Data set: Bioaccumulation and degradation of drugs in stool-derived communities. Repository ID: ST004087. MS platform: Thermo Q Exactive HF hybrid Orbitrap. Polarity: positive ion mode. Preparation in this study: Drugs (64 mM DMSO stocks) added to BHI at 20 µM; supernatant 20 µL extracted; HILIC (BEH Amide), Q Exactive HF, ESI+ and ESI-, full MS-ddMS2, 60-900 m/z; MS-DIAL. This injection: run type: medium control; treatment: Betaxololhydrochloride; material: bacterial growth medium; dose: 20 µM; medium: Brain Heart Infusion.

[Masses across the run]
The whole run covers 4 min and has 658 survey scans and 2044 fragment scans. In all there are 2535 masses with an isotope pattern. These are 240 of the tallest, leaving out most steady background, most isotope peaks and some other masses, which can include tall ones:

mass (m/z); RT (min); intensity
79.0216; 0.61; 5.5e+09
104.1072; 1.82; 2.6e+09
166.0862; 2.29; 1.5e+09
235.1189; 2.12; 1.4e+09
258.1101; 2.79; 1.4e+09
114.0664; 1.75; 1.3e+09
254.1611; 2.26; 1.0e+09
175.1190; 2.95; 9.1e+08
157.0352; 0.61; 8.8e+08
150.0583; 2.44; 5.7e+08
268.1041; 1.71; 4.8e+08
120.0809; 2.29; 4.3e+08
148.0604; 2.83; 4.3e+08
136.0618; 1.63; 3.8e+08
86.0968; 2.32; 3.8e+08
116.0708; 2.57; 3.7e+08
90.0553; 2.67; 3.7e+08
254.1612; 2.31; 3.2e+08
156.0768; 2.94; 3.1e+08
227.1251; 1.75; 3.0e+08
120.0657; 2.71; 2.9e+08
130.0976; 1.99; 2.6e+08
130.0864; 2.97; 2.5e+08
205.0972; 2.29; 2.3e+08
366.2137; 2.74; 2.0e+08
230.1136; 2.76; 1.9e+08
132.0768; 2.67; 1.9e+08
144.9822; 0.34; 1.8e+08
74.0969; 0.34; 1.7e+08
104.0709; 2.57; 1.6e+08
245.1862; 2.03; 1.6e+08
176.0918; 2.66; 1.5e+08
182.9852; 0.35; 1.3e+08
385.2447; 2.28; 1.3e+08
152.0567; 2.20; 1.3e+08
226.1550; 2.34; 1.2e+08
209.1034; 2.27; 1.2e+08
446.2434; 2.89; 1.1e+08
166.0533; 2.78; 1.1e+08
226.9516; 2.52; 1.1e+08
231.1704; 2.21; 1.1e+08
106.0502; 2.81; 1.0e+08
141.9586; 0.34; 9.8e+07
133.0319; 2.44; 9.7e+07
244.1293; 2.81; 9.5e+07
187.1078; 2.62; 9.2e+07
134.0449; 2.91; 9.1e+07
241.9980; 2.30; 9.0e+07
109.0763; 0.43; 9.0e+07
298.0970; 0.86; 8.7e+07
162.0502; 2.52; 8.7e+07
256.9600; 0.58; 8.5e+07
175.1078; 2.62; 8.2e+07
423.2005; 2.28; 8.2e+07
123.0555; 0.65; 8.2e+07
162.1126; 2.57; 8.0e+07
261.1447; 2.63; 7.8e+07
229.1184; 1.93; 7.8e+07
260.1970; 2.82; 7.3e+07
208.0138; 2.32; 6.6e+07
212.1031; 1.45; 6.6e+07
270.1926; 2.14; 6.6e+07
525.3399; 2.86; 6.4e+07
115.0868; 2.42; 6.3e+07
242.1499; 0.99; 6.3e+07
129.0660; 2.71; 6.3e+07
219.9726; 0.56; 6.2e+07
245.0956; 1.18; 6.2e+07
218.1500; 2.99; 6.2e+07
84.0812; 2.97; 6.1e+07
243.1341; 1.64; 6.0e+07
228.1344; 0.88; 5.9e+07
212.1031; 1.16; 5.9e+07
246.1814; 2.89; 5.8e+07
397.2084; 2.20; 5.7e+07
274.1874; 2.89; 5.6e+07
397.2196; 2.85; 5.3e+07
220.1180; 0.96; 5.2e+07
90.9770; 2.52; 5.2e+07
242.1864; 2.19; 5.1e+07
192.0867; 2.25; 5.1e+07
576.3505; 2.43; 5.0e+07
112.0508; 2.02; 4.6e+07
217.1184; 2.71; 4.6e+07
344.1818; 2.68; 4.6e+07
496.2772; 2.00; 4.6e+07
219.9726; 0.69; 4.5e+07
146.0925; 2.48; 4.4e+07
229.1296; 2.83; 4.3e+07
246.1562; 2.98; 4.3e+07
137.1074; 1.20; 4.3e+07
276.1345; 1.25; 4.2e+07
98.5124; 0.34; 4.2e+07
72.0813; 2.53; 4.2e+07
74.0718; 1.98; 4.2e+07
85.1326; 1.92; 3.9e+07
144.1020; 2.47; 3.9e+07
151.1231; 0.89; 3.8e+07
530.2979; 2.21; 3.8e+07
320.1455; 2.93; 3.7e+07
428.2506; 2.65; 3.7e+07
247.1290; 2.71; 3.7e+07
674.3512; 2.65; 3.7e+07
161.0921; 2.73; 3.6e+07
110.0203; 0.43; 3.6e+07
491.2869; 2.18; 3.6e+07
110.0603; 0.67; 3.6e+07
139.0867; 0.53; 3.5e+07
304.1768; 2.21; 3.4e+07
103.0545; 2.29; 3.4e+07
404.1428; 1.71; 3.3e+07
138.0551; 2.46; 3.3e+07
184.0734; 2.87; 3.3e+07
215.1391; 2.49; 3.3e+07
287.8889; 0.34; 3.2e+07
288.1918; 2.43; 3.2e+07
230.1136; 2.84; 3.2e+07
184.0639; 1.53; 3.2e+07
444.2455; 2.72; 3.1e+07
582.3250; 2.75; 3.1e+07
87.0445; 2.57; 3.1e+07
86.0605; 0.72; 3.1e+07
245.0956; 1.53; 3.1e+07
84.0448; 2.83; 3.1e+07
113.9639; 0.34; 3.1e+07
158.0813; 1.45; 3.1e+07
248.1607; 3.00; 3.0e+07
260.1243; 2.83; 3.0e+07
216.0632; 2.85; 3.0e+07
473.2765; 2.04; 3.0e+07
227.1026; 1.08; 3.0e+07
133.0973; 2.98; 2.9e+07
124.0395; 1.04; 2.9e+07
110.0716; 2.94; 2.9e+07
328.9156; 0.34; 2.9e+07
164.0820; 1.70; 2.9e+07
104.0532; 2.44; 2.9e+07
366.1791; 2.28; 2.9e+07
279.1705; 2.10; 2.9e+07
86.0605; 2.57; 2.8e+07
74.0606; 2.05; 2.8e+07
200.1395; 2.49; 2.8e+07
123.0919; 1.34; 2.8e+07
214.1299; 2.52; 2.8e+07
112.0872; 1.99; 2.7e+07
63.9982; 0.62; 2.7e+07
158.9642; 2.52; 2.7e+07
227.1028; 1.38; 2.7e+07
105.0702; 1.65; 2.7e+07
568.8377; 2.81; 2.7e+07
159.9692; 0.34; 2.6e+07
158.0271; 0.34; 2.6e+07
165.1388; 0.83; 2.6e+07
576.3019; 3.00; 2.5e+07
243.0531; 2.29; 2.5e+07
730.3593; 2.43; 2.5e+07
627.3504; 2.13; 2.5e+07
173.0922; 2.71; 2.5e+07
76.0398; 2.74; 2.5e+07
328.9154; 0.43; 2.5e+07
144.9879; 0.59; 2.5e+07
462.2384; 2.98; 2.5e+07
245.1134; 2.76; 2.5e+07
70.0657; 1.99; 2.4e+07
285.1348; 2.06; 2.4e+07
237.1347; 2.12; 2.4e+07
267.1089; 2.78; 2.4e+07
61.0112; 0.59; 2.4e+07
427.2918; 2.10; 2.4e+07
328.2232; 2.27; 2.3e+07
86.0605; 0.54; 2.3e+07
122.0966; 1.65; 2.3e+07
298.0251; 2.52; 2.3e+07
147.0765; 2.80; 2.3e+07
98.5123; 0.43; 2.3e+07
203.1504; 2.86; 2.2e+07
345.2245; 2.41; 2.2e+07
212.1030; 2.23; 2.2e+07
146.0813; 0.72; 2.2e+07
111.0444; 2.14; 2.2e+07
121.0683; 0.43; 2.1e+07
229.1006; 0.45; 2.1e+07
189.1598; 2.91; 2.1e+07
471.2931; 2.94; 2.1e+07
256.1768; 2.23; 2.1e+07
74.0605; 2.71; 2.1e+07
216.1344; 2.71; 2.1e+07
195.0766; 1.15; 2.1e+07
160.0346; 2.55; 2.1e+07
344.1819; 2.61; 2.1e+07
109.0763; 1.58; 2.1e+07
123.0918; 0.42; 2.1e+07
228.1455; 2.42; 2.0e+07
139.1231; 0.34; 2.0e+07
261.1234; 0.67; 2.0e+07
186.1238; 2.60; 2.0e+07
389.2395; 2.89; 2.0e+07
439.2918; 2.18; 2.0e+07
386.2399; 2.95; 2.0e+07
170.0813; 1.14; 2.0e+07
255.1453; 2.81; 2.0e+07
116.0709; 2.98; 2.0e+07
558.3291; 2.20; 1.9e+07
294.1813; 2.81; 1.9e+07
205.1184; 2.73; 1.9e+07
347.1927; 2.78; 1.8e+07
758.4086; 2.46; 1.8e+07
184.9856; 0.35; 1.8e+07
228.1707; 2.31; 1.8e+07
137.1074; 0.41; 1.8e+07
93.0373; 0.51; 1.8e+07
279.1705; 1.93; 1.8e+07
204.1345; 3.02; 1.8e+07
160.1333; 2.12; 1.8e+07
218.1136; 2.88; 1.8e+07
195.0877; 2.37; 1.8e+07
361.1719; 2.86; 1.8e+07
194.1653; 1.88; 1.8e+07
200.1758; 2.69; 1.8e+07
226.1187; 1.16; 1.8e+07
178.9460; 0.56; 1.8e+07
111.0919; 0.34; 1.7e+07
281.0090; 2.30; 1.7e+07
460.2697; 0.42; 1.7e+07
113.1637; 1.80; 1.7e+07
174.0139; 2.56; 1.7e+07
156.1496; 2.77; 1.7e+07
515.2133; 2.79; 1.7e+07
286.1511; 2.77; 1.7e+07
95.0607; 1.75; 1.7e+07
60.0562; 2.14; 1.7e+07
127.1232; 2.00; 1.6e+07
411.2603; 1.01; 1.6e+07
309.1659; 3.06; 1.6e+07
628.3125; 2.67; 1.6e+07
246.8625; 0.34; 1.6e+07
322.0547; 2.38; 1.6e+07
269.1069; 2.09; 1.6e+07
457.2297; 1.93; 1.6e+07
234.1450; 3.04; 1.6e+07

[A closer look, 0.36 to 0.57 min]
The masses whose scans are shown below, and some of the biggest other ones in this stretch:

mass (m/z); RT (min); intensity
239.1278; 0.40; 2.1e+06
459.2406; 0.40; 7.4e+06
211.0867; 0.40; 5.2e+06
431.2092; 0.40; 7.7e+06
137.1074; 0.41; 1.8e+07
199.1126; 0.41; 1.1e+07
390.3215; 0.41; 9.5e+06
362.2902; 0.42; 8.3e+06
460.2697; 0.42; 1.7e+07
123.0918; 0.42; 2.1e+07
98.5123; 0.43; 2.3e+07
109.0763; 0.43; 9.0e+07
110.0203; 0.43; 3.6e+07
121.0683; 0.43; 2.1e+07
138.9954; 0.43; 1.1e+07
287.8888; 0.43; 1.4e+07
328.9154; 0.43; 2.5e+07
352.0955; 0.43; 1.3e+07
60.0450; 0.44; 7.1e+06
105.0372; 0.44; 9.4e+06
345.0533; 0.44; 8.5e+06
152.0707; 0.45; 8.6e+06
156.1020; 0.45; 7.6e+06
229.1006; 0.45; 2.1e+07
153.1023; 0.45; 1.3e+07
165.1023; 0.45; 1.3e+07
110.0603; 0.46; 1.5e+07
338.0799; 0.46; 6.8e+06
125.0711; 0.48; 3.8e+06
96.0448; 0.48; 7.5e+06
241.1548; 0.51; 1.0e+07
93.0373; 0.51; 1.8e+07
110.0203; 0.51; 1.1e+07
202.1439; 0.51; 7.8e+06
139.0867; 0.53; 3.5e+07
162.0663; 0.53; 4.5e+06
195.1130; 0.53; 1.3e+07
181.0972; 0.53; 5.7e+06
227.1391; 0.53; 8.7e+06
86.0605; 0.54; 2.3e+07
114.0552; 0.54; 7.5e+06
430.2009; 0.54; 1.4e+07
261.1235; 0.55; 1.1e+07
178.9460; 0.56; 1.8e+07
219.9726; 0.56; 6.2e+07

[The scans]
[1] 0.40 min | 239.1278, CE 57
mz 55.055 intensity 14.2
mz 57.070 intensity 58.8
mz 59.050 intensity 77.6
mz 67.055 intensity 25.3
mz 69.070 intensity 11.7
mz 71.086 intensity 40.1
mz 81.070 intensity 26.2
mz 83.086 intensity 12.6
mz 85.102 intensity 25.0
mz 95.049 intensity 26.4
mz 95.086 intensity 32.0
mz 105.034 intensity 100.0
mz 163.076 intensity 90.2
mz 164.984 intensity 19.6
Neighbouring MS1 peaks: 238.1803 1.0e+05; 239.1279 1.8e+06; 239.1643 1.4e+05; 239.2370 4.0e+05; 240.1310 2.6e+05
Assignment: Assigned product ions: 163.076 C10H11O2+, 105.034 C7H5O+, 95.086 C7H11+, 71.086 C5H11+, 59.050 C3H7O+, 57.070 C4H9+. Ion C13H19O4+, likely [M+H]+ of C13H18O4; structure open.
Possible structures for C13H18O4 [M+H]+ (probability):
1-(1-hydroxypropan-2-yloxy)propan-2-yl benzoate, CC(CO)OCC(C)OC(=O)c1ccccc1, p=0.06
(4-hydroxy-2-methylpentyl) benzenecarboperoxoate, CC(O)CC(C)COOC(=O)c1ccccc1, p=0.04
something else, p=0.90

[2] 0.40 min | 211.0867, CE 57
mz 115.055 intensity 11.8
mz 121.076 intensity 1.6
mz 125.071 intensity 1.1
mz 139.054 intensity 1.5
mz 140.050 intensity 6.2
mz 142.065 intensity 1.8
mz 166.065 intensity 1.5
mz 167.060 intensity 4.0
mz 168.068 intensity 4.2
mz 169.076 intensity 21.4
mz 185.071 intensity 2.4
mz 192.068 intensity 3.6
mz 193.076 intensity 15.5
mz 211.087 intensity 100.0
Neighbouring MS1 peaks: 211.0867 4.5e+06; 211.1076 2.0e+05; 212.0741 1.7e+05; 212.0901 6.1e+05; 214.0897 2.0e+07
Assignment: The precursor loses H2O (water) to 193.076. C13H10N2O, [M+H]+: 1-acetyl beta carboline or an isomer (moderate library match). c1cc2c([nH]c3ccccc32)c(C(C)=O)n1

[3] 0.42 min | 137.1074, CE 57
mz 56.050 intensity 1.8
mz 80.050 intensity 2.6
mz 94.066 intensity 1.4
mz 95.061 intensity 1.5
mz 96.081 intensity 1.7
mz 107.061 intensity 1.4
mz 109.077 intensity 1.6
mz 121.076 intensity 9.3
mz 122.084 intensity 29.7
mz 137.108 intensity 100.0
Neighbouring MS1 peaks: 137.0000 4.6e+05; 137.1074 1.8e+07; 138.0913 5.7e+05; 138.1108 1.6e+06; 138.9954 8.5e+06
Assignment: Ion C8H13N2+, likely [M+H]+ of C8H12N2; structure open. Likely class: Diazines.
Possible structures for C8H12N2 [M+H]+ (probability):
3-Ethyl-2,5-dimethylpyrazine, CCc1nc(C)cnc1C, p=0.42
2-ethyl-3,5-dimethylpyrazine, CCc1ncc(C)nc1C, p=0.25
5-Ethyl-2,3-dimethylpyrazine, CCc1cnc(C)c(C)n1, p=0.14
2,6-Diethylpyrazine, CCc1cncc(CC)n1, p=0.06
something else, p=0.13

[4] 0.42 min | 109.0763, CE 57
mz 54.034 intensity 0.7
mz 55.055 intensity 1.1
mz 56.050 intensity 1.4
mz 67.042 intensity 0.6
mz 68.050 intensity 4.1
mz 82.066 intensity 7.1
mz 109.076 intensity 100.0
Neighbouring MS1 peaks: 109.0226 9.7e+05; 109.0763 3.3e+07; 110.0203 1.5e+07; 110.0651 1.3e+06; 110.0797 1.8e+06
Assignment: The ion is C6H9N2+.

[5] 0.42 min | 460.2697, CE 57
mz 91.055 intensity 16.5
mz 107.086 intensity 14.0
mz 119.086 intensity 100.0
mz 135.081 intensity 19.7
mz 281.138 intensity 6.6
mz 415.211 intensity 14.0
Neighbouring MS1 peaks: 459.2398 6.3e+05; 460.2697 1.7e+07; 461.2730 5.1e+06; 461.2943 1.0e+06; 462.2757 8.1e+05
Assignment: Level 4: C26H38NO6+.

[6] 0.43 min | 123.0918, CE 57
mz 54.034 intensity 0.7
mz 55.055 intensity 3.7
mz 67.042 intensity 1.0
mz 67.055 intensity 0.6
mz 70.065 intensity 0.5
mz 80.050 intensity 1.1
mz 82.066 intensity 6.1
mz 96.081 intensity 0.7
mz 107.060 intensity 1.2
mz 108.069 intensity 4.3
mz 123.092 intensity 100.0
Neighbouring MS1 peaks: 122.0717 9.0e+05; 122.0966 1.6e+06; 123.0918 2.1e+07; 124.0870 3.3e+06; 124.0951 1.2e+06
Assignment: Level 3: C7H10N2 | [M+H]+ | 2,3,5-Trimethylpyrazine or isomer | Cc1ncc(C)nc1C

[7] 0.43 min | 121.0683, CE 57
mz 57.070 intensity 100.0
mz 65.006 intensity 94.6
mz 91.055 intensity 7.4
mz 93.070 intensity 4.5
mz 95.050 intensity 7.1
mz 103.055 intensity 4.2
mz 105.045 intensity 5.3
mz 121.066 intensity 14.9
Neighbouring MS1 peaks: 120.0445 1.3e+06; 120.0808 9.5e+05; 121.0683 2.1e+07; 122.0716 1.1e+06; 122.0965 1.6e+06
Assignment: Ion C5H13OS+, likely [M+H]+ of C5H12OS; structure open.
Possible structures for C5H12OS [M+H]+ (probability):
2-methyl-2-methylsulfinylpropane, CS(=O)C(C)(C)C, p=0.18
something else, p=0.82

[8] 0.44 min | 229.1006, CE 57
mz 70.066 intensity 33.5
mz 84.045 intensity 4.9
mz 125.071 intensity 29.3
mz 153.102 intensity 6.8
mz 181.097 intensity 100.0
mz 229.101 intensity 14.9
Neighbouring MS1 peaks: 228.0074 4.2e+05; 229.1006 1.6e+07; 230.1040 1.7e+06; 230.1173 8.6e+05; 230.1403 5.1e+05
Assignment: Fragments: 181.097 C9H13N2O2+, 70.066 C4H8N+. The ion is C10H17N2O2S+.

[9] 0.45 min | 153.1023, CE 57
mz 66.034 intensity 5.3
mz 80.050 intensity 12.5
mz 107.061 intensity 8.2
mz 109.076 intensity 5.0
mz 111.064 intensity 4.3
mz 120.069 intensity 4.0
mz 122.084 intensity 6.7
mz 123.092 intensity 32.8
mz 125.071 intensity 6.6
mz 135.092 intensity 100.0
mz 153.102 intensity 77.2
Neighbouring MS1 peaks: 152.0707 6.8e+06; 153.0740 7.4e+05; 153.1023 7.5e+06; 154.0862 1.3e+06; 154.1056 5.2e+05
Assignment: Fragments: 135.092 C8H11N2+, 123.092 C7H11N2+, 80.050 C5H6N+. The ion is C8H13N2O+.

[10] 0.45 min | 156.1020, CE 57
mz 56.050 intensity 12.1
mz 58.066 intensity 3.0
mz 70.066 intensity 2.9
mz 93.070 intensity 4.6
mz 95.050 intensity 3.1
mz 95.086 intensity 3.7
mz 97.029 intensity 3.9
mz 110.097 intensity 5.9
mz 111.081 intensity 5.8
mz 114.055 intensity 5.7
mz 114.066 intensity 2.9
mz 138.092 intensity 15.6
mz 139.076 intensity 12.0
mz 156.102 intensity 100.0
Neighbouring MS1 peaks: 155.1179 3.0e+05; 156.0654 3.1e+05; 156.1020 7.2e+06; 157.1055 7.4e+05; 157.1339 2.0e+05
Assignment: Ion C8H14NO2+, likely [M+H]+ of C8H13NO2; structure open.

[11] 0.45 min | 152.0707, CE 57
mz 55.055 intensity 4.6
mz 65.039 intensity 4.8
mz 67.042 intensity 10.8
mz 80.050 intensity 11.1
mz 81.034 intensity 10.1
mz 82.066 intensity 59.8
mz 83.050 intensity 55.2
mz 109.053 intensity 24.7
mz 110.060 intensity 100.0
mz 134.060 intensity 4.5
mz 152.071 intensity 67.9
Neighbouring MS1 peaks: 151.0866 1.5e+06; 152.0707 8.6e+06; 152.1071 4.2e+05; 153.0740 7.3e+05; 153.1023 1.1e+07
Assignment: The ion is C8H10NO2+. Likely class: Furans.

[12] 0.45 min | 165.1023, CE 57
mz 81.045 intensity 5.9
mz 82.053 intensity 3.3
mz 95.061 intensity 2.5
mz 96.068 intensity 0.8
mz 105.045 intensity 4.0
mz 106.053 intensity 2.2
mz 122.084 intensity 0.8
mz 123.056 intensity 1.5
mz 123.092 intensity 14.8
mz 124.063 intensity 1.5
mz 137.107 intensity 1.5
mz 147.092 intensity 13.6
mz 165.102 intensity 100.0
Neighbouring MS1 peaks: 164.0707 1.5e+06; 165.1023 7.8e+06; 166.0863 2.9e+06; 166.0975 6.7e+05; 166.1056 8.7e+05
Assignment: Fragments: 147.092 C9H11N2+, 123.092 C7H11N2+, 123.056 C6H7N2O+, 105.045 C6H5N2+, 95.061 C5H7N2+, 81.045 C4H5N2+. Ion C9H13N2O+, likely [M+H]+ of C9H12N2O; structure open.

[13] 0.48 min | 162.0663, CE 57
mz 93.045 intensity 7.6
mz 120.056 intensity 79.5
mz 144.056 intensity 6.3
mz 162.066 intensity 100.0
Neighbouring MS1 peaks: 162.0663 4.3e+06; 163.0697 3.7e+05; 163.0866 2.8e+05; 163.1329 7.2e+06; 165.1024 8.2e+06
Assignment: Ion C8H8N3O+, likely [M+H]+ of C8H7N3O; structure open.
Possible structures for C8H7N3O [M+H]+ (probability):
4-Acetylimidazo[4,5-c]pyridine, CC(=O)c1nccc2nc[nH]c12, p=0.13
1-(7H-pyrrolo[2,3-d]pyrimidin-2-yl)ethanone, CC(=O)c1ncc2cc[nH]c2n1, p=0.06
something else, p=0.81

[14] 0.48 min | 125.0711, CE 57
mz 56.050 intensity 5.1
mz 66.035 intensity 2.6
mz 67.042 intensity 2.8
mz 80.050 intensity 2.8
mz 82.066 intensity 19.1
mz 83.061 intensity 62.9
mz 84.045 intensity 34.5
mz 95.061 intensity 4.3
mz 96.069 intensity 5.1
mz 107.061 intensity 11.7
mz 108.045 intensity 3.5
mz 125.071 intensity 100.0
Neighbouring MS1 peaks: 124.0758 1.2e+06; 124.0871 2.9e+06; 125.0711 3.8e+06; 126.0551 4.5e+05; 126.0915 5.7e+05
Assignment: Assigned ions: 84.045 C4H6NO+, 83.061 C4H7N2+. The ion is C6H9N2O+.

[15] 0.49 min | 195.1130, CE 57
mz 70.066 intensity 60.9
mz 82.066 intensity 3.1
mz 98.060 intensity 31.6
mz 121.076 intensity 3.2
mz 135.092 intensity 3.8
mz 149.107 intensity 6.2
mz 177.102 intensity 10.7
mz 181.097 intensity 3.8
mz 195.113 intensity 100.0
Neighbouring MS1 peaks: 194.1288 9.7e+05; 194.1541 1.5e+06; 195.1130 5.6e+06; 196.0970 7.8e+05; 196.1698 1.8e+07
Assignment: The ion is C10H15N2O2+.

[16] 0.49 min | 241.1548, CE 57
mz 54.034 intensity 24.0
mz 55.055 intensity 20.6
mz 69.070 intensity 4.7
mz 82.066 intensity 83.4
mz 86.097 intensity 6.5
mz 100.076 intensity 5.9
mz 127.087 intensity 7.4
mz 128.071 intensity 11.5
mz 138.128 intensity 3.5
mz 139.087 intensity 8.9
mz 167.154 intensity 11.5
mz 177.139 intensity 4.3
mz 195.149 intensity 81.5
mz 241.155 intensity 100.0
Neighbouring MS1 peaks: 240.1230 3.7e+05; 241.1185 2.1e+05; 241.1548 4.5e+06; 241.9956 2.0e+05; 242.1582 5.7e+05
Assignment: Assigned product ions: 195.149 C11H19N2O+, 82.066 C5H8N+, 54.034 C3H4N+. Ion C12H21N2O3+, likely [M+H]+ of C12H20N2O3; structure open. Likely class: Carboxylic acids and derivatives.
Possible structures for C12H20N2O3 [M+H]+ (probability):
CCC(C)C(NC(=O)C1=NCCCC1)C(=O)O (in silico), p=0.13
CC(C)CC(NC(=O)C1=NCCCC1)C(=O)O (in silico), p=0.05
CCC(C)C(NC(=O)C(C)=C1CNC1)C(=O)O, p=0.03
something else, p=0.79

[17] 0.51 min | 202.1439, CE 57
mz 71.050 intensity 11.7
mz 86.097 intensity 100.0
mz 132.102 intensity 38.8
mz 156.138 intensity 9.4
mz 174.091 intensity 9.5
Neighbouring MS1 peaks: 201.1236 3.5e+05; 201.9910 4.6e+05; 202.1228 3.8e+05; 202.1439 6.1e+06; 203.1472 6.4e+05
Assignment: Fragments: 132.102 C6H14NO2+, 86.097 C5H12N+, 71.050 C4H7O+. Ion C10H20NO3+, likely [M+H]+ of C10H19NO3; structure open. Likely class: Carboxylic acids and derivatives.

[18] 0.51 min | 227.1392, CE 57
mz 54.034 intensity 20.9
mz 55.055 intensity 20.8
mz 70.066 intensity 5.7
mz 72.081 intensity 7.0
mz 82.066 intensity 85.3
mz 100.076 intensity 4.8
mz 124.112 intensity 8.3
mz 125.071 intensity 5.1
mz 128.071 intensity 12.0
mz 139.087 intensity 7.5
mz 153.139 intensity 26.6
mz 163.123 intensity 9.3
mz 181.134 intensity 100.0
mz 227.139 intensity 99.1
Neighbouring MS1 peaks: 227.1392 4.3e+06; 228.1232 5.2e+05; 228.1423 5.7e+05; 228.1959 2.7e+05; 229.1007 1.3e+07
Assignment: Assigned product ions: 181.134 C10H17N2O+, 153.139 C9H17N2+, 128.071 C6H10NO2+, 82.066 C5H8N+, 55.055 C4H7+, 54.034 C3H4N+. Ion C11H19N2O3+, likely [M+H]+ of C11H18N2O3; structure open.
Possible structures for C11H18N2O3 [M+H]+ (probability):
CC(C)C(NC(=O)C1=NCCCC1)C(=O)O (in silico), p=0.17
something else, p=0.83

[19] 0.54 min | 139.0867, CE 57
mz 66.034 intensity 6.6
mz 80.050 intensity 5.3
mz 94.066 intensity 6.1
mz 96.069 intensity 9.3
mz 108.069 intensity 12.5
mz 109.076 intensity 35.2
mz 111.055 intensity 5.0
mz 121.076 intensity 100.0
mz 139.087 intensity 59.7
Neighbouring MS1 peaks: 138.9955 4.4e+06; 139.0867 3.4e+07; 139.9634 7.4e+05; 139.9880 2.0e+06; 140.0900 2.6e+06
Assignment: Assigned product ions: 121.076 C7H9N2+, 111.055 C5H7N2O+, 109.076 C6H9N2+, 94.066 C6H8N+, 80.050 C5H6N+, 66.034 C4H4N+. Ion C7H11N2O+, likely [M+H]+ of C7H10N2O; structure open.

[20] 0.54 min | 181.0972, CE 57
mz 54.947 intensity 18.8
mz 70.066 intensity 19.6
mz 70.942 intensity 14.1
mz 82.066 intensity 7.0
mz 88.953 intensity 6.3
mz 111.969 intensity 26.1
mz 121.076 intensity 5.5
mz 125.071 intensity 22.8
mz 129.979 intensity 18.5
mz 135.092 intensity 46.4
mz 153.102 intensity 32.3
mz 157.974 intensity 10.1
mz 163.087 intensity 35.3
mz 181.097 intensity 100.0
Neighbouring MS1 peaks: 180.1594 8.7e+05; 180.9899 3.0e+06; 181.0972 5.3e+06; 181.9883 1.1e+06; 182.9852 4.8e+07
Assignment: The ion is C9H13N2O2+.

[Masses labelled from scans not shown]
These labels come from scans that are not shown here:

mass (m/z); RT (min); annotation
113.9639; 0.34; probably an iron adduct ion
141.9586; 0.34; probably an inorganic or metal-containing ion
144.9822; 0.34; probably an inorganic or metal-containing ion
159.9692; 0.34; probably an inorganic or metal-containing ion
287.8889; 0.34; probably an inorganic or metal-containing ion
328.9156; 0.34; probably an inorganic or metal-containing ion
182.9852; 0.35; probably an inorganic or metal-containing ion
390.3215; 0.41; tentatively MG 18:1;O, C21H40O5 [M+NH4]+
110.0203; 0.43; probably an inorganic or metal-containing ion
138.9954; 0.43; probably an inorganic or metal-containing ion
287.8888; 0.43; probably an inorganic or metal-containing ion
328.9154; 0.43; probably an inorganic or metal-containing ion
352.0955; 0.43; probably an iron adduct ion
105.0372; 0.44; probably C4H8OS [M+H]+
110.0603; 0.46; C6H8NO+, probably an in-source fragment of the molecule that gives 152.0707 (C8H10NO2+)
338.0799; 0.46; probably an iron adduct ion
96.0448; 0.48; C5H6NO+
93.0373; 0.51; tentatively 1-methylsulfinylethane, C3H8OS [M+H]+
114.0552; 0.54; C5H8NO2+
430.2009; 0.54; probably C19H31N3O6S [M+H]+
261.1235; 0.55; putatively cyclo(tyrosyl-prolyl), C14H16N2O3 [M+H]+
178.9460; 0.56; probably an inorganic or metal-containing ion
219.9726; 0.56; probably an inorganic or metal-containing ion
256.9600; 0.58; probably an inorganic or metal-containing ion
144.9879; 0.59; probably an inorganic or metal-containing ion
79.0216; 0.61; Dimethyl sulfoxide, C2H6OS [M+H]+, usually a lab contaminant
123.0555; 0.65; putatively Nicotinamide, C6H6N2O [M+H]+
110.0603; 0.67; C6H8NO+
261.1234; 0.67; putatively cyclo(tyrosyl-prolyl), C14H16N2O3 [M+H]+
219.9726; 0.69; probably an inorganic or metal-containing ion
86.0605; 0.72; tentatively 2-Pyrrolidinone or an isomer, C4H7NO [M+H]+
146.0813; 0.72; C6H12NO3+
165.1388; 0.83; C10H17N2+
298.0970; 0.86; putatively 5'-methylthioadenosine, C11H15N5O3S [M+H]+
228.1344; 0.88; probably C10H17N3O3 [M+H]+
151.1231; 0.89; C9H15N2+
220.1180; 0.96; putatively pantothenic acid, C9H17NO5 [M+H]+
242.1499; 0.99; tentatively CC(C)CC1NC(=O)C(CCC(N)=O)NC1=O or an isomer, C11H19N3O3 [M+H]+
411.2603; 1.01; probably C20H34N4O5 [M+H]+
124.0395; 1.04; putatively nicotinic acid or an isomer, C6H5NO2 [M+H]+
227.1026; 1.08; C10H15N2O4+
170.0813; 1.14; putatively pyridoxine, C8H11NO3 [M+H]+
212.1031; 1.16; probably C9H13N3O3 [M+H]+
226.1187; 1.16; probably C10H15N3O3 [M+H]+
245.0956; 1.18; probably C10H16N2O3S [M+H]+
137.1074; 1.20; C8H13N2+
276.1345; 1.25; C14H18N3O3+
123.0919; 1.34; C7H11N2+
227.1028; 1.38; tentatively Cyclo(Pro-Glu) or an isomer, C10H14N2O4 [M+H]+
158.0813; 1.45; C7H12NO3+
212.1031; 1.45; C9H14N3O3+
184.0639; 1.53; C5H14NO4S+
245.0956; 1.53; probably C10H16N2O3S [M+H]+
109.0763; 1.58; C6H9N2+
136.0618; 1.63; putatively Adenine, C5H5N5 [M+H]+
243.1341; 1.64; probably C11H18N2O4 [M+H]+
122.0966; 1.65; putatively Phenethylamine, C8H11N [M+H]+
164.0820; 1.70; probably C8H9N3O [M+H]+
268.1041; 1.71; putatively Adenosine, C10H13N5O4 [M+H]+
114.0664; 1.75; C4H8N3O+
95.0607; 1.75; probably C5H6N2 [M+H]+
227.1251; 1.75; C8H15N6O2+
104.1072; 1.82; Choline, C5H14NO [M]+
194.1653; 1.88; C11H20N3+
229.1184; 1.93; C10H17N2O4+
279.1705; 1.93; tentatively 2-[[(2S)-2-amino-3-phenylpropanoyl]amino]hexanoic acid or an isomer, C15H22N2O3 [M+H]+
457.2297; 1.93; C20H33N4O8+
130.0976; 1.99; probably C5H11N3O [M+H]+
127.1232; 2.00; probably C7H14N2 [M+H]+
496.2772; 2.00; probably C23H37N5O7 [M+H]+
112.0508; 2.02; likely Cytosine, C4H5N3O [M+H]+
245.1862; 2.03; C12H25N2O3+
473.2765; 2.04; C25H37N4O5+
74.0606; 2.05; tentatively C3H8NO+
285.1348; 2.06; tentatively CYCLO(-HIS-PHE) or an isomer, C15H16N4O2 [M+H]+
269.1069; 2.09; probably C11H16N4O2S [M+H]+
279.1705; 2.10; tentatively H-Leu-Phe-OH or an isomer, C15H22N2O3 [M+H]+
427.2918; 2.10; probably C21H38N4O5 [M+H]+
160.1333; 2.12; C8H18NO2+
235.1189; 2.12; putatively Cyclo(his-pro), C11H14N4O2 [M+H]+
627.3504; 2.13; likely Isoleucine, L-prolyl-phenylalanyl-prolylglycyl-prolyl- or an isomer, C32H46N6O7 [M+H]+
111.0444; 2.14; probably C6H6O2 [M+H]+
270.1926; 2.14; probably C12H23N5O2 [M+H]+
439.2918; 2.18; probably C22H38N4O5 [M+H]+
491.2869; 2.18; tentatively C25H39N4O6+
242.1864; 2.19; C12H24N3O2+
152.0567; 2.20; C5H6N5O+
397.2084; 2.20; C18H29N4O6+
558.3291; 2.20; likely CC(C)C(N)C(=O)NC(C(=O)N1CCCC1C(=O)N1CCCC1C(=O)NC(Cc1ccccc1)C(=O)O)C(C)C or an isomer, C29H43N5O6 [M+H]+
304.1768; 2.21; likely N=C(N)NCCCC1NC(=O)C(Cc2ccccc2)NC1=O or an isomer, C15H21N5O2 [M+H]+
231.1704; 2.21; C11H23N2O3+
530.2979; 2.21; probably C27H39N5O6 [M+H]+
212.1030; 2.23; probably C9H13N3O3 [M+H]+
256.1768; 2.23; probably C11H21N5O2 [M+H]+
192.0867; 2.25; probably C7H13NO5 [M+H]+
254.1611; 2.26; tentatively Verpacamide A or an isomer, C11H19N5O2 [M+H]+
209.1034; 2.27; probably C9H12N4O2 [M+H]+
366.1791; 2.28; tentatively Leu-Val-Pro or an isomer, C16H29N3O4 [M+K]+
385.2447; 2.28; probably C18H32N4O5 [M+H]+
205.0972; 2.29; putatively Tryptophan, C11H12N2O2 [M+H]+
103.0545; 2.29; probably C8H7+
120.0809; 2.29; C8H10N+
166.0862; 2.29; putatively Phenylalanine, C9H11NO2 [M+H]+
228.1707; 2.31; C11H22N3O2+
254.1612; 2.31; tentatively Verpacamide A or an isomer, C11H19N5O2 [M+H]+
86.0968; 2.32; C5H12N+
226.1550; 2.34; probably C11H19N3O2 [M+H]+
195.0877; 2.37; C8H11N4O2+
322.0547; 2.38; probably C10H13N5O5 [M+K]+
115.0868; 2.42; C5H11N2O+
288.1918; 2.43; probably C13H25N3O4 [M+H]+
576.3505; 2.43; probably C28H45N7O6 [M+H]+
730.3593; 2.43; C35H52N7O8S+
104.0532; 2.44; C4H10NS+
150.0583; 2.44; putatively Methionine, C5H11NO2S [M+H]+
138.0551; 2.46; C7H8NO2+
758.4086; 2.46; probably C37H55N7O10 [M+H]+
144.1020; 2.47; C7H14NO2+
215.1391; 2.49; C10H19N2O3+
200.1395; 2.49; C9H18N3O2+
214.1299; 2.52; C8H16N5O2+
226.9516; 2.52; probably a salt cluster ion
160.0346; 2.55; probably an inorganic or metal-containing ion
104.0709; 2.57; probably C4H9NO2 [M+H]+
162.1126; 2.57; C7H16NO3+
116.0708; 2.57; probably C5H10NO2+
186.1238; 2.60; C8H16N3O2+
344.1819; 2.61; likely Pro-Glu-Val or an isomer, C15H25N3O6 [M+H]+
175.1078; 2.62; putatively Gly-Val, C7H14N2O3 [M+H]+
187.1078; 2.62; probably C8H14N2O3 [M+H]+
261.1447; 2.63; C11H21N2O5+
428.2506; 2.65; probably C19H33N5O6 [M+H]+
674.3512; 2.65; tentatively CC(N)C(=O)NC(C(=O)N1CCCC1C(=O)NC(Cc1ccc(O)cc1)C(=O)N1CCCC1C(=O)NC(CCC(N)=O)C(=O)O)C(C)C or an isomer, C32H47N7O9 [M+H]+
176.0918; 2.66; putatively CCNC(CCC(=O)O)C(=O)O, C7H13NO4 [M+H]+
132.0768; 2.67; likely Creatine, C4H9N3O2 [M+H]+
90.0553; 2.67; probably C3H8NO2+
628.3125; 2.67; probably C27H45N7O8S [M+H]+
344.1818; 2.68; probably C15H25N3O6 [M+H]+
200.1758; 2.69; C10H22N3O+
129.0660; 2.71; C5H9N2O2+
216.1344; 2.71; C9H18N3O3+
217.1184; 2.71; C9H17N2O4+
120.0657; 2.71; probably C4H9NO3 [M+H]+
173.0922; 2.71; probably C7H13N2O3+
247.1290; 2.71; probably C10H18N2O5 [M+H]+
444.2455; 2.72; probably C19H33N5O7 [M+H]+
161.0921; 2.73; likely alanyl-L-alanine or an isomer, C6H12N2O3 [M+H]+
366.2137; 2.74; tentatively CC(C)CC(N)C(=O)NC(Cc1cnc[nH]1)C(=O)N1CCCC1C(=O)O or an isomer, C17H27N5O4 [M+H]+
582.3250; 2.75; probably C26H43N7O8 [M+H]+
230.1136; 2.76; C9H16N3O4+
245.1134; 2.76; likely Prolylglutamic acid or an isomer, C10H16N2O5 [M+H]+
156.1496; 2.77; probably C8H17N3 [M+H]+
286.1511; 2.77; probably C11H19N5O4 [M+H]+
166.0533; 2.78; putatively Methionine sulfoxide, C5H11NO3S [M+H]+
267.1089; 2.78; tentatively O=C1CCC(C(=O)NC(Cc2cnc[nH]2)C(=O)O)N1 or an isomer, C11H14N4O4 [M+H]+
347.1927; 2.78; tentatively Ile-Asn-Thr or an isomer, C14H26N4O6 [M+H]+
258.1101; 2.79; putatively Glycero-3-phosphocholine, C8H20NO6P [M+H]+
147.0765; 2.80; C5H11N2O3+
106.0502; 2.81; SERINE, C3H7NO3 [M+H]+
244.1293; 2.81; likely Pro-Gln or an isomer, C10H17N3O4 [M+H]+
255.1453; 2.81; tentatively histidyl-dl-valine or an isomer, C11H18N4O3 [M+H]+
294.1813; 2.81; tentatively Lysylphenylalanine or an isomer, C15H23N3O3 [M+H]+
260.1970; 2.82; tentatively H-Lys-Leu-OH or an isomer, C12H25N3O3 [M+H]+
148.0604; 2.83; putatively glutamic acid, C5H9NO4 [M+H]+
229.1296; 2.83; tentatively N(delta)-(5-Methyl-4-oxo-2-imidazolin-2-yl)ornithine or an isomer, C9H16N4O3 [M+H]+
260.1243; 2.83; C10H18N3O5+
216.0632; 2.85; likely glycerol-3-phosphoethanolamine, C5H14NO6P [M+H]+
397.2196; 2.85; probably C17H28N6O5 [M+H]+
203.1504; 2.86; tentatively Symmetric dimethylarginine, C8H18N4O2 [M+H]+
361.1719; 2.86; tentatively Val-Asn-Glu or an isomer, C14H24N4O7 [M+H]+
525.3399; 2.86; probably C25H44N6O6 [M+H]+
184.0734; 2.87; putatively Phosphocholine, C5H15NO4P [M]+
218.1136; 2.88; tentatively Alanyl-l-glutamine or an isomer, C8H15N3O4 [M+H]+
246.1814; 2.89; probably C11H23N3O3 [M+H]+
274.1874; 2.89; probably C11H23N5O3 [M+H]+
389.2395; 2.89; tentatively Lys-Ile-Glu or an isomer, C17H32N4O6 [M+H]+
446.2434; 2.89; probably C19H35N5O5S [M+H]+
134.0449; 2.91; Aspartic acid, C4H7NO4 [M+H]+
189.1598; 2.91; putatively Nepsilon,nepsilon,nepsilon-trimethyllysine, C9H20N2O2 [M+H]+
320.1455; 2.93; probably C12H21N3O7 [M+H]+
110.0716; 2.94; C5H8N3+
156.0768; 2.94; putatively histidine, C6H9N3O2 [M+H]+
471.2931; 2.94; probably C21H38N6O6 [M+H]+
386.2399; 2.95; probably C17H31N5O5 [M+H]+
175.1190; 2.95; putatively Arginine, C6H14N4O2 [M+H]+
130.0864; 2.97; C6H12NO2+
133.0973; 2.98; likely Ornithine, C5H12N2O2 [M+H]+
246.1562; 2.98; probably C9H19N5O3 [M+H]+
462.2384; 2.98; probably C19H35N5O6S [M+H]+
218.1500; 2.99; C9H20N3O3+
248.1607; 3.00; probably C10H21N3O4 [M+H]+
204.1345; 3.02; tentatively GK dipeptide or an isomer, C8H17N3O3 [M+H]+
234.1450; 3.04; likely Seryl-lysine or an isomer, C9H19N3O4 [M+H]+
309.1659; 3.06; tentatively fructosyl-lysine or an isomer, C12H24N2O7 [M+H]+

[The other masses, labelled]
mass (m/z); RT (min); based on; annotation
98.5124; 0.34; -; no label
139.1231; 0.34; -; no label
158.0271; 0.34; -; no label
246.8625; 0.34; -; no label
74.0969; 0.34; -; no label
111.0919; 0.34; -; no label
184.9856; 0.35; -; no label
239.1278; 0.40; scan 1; probably C13H18O4 [M+H]+
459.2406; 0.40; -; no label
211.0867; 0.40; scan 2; tentatively 1-acetyl beta carboline or an isomer, C13H10N2O [M+H]+
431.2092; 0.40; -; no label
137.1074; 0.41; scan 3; probably C8H12N2 [M+H]+
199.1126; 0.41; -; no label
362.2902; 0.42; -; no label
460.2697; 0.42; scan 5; C26H38NO6+
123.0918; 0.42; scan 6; tentatively 2,3,5-Trimethylpyrazine or an isomer, C7H10N2 [M+H]+
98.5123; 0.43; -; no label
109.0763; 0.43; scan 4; C6H9N2+
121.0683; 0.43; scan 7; probably C5H12OS [M+H]+
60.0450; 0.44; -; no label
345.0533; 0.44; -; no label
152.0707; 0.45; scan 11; C8H10NO2+
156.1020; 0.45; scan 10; probably C8H13NO2 [M+H]+
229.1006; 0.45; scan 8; C10H17N2O2S+
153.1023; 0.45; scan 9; C8H13N2O+
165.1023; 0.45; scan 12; probably C9H12N2O [M+H]+
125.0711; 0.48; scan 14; C6H9N2O+
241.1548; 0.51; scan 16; probably C12H20N2O3 [M+H]+
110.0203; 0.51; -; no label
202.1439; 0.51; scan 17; probably C10H19NO3 [M+H]+
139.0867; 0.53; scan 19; probably C7H10N2O [M+H]+
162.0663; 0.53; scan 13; probably C8H7N3O [M+H]+
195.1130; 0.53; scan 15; C10H15N2O2+
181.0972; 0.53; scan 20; C9H13N2O2+
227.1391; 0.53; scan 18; probably C11H18N2O3 [M+H]+
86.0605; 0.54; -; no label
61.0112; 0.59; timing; probably [M+H-H2O]+ of the molecule that gives 79.0216 (Dimethyl sulfoxide), usually a lab contaminant
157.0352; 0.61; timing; probably [2M+H]+ of the molecule that gives 79.0216 (Dimethyl sulfoxide), usually a lab contaminant
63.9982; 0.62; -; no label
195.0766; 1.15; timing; probably [M+H-NH3]+ of the molecule that gives 212.1031 (C9H13N3O3)
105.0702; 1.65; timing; probably [M+H-NH3]+ of the molecule that gives 122.0966 (putatively Phenethylamine)
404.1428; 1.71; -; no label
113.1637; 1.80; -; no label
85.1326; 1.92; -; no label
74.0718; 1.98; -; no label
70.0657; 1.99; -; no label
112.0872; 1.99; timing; probably [M+H-H2O]+ of the molecule that gives 130.0976 (C5H11N3O)
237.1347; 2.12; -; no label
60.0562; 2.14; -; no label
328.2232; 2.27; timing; probably [M+H]+ of the molecule that gives 366.1791 (tentatively Leu-Val-Pro or an isomer)
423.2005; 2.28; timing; probably [M+K]+ of the molecule that gives 385.2447 (C18H32N4O5)
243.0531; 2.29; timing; probably [M+K]+ of the molecule that gives 205.0972 (putatively Tryptophan)
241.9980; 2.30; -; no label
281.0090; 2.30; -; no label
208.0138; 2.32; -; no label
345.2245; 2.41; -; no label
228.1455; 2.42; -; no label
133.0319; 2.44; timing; probably [M+H-NH3]+ of the molecule that gives 150.0583 (putatively Methionine)
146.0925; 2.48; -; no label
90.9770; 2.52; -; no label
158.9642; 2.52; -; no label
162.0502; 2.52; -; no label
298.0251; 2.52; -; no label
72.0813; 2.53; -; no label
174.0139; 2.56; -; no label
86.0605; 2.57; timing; probably [M+H-H2O]+ of the molecule that gives 104.0709 (C4H9NO2)
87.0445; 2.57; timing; probably [M+H-NH3]+ of the molecule that gives 104.0709 (C4H9NO2)
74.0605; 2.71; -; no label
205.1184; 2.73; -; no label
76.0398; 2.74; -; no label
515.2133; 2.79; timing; probably [2M+H]+ of the molecule that gives 258.1101 (putatively Glycero-3-phosphocholine)
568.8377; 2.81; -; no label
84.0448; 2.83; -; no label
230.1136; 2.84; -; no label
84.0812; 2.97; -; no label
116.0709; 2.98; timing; probably [M+H-NH3]+ of the molecule that gives 133.0973 (likely Ornithine)
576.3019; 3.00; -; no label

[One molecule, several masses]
- At 0.61 min, 3 masses probably come from one molecule, Dimethyl sulfoxide (C2H6OS), usually a lab contaminant: 79.0216 [M+H]+, 61.0112 [M+H-H2O]+ and 157.0352 [2M+H]+.
- At 1.16 min, 2 masses probably come from one molecule, C9H13N3O3: 212.1031 [M+H]+ and 195.0766 [M+H-NH3]+.
- At 1.65 min, 2 masses probably come from one molecule, putatively Phenethylamine (C8H11N): 122.0966 [M+H]+ and 105.0702 [M+H-NH3]+.
- At 1.99 min, 2 masses probably come from one molecule, C5H11N3O: 130.0976 [M+H]+ and 112.0872 [M+H-H2O]+.
- At 2.28 min, 2 masses probably come from one molecule, tentatively Leu-Val-Pro or an isomer (C16H29N3O4): 366.1791 [M+K]+ and 328.2232 [M+H]+.
- At 2.28 min, 2 masses probably come from one molecule, C18H32N4O5: 385.2447 [M+H]+ and 423.2005 [M+K]+.
- At 2.29 min, 2 masses probably come from one molecule, putatively Tryptophan (C11H12N2O2): 205.0972 [M+H]+ and 243.0531 [M+K]+.
- At 2.44 min, 2 masses probably come from one molecule, putatively Methionine (C5H11NO2S): 150.0583 [M+H]+ and 133.0319 [M+H-NH3]+.
- At 2.57 min, 3 masses probably come from one molecule, C4H9NO2: 104.0709 [M+H]+, 86.0605 [M+H-H2O]+ and 87.0445 [M+H-NH3]+.
- At 2.79 min, 2 masses probably come from one molecule, putatively Glycero-3-phosphocholine (C8H20NO6P): 258.1101 [M+H]+ and 515.2133 [2M+H]+.
- At 2.98 min, 2 masses probably come from one molecule, likely Ornithine (C5H12N2O2): 133.0973 [M+H]+ and 116.0709 [M+H-NH3]+.